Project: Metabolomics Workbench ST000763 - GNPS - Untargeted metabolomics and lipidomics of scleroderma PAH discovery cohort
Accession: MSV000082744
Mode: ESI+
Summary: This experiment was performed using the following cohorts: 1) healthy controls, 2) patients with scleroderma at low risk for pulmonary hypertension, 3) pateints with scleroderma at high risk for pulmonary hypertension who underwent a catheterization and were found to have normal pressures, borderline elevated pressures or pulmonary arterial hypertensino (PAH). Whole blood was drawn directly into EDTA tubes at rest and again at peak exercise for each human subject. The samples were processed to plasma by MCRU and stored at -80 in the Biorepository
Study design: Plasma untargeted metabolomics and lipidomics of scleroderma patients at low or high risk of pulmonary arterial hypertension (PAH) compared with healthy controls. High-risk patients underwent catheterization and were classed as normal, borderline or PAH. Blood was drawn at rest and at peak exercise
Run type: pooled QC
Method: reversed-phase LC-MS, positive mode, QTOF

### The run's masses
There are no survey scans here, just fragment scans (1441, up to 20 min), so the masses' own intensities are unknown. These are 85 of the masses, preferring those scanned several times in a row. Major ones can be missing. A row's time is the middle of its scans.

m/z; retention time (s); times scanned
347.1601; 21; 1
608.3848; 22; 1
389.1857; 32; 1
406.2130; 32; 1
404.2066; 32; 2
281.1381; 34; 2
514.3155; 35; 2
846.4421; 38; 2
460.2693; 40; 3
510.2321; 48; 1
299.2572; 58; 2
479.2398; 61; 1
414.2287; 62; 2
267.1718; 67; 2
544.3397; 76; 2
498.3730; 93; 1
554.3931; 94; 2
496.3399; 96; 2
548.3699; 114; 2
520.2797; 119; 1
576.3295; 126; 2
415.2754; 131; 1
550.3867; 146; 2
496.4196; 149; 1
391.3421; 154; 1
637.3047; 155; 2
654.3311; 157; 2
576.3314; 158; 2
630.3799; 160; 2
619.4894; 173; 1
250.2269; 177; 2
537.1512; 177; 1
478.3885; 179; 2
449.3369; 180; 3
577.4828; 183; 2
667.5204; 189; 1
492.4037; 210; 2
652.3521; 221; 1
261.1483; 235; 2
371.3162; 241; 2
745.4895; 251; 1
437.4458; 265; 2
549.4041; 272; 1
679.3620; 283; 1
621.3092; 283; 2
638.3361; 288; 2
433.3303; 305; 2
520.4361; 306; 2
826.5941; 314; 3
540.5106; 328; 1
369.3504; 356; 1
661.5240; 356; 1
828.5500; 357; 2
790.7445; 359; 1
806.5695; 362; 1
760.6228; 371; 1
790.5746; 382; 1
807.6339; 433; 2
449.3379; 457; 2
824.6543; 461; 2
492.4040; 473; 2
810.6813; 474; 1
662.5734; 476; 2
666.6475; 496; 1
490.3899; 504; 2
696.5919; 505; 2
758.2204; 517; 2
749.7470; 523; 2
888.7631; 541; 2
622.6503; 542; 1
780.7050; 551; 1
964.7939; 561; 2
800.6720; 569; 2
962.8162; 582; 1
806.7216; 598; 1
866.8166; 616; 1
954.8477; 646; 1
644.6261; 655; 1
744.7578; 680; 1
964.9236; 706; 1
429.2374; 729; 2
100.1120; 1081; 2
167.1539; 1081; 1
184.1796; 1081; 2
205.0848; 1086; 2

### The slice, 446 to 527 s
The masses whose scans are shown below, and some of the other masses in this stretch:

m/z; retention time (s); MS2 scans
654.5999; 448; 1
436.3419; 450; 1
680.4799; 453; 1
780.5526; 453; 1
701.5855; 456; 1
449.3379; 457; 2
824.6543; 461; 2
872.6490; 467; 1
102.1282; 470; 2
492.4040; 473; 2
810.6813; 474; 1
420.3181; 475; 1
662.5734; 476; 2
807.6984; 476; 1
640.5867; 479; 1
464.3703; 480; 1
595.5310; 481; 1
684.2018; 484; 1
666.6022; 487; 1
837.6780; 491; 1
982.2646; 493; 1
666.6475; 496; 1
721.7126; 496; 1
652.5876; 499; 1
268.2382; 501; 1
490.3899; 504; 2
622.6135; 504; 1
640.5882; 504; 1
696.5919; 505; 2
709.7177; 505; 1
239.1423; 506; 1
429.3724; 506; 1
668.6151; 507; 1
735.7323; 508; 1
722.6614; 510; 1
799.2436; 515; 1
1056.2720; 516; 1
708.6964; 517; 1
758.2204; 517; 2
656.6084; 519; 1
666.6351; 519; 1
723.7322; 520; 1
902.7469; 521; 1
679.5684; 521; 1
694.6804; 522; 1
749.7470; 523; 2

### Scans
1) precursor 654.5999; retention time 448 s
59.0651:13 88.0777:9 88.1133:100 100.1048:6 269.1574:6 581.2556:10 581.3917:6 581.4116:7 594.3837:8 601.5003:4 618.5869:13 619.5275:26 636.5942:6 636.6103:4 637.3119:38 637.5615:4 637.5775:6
Best ion formula, uncertain: C40H80NO5+. (p = 0.72).
Fragment ions: 637.5775 C40H77O5+ (loss of NH3) | 636.5942 C40H78NO4+ (loss of H2O) | 618.5869 C40H76NO3+ (loss of 2 H2O)

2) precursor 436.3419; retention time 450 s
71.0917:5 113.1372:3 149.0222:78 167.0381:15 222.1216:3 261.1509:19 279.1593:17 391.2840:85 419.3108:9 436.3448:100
Composition C26H46NO4+; not identified further. A better scan would help confirm this.

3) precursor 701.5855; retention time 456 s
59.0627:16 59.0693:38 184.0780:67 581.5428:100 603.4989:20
Best ion formula, uncertain: C43H77N2O5+. This ion alone may not settle the call.

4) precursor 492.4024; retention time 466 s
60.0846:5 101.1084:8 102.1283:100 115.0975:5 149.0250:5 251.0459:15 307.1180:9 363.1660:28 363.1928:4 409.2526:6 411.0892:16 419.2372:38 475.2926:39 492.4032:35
Best ion formula, uncertain: C28H55NNaO4+. This ion alone may not settle the call.

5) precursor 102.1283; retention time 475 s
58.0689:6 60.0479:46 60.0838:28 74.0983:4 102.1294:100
Best ion formula, uncertain: C6H16N+.

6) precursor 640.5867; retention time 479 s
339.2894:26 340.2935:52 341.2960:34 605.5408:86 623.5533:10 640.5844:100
Composition C39H78NO5+; not identified further.

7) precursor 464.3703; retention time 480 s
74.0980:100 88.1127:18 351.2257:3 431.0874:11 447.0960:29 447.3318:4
Best ion formula, uncertain: C28H50NO4+. A better scan would help confirm this.

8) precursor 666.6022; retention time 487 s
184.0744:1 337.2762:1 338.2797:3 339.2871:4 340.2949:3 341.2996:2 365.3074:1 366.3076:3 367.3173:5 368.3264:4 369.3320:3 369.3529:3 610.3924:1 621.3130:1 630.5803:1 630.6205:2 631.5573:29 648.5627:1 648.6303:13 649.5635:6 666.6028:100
Composition C41H80NO5+; not identified further. A better scan would help confirm this.

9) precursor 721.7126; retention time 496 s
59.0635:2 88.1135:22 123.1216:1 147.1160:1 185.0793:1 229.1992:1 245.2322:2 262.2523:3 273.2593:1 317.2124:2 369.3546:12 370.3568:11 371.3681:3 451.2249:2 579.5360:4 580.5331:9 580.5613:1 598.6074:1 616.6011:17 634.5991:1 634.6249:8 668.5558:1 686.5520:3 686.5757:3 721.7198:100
By mass alone: 88.1135 C5H14N+. Candidate ion formulas, none certain: C46H93N2O3+, score 0.08. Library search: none.

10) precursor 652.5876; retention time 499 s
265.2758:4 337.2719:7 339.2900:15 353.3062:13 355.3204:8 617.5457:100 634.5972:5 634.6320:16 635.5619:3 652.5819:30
Composition C40H78NO5+; not identified further. A better scan would help confirm this.

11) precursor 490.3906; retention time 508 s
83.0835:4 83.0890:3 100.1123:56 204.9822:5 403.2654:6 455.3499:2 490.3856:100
By mass alone: 100.1123 C6H14N+. Candidate ion formulas, none certain: C30H52NO4+, score 0.25. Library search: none.

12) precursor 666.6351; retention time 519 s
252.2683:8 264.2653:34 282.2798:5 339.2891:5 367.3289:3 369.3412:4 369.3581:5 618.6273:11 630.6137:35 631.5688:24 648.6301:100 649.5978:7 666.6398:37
Best ion formula, uncertain: C42H84NO4+. A better scan would help confirm this.

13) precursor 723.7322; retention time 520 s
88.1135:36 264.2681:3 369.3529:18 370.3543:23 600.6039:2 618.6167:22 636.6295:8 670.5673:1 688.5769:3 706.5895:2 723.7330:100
Candidate ion formulas, none certain: C46H95N2O3+, score 0.19. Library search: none.

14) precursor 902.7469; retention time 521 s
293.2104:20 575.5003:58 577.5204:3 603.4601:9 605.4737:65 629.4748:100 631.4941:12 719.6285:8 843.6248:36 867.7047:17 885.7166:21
Best ion formula, uncertain: C55H100NO8+.
Fragment ions: 885.7166 C55H97O8+ (loss of NH3) | 867.7047 C55H95O7+ (loss of H2O + NH3) | 631.4941 C39H67O6+ | 629.4748 C39H65O6+ | 603.4601 C37H63O6+ | 293.2104 C18H29O3+

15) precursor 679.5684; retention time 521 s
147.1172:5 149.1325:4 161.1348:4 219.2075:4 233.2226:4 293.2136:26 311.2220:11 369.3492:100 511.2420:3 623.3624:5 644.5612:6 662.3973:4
Best ion formula, uncertain: C45H75O4+. A better scan would help confirm this.

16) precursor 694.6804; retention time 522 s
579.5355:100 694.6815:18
Reads as inorganic or metal-containing ion. (p = 0.80)

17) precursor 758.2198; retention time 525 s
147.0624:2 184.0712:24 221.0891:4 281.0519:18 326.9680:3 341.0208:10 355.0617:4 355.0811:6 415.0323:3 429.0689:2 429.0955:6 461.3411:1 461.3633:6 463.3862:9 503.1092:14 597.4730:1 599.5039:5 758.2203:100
Reads as siloxane background ion. (p = 0.95)

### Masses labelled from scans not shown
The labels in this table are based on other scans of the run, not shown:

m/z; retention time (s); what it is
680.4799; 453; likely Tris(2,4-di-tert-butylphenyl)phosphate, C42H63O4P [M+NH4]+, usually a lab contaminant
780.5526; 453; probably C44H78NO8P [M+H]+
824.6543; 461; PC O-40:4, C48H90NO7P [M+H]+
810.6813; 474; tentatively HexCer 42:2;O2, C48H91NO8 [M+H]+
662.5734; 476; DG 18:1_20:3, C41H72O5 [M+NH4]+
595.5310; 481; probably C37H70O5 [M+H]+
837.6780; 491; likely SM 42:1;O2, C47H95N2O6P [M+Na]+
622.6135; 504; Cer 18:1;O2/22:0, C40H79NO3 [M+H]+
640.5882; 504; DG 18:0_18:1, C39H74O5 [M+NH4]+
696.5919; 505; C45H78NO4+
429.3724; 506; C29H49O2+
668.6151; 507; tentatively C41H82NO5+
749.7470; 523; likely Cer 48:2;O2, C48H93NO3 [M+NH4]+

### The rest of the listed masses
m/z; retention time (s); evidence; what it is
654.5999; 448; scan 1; tentatively C40H80NO5+
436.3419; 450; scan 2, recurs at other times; probably C26H46NO4+ (perhaps background, or a peak's tail)
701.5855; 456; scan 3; tentatively C43H77N2O5+
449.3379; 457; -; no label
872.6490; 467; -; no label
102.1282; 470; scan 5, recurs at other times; tentatively C6H16N+ (perhaps background, or a peak's tail)
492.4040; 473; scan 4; tentatively C28H55NNaO4+
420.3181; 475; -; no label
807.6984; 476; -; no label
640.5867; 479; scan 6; probably C39H78NO5+
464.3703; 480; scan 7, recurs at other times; tentatively C28H50NO4+ (perhaps background, or a peak's tail)
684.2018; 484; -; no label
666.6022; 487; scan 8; probably C41H80NO5+
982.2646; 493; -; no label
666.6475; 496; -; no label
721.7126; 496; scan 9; no label
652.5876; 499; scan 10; probably C40H78NO5+
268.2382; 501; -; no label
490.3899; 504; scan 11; no label
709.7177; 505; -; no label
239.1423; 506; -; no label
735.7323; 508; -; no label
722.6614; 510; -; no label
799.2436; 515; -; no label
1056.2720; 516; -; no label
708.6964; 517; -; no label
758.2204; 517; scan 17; probably a siloxane background ion
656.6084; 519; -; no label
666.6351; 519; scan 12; tentatively C42H84NO4+
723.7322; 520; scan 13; no label
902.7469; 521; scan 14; tentatively C55H100NO8+
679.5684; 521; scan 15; tentatively C45H75O4+
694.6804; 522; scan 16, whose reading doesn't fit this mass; no label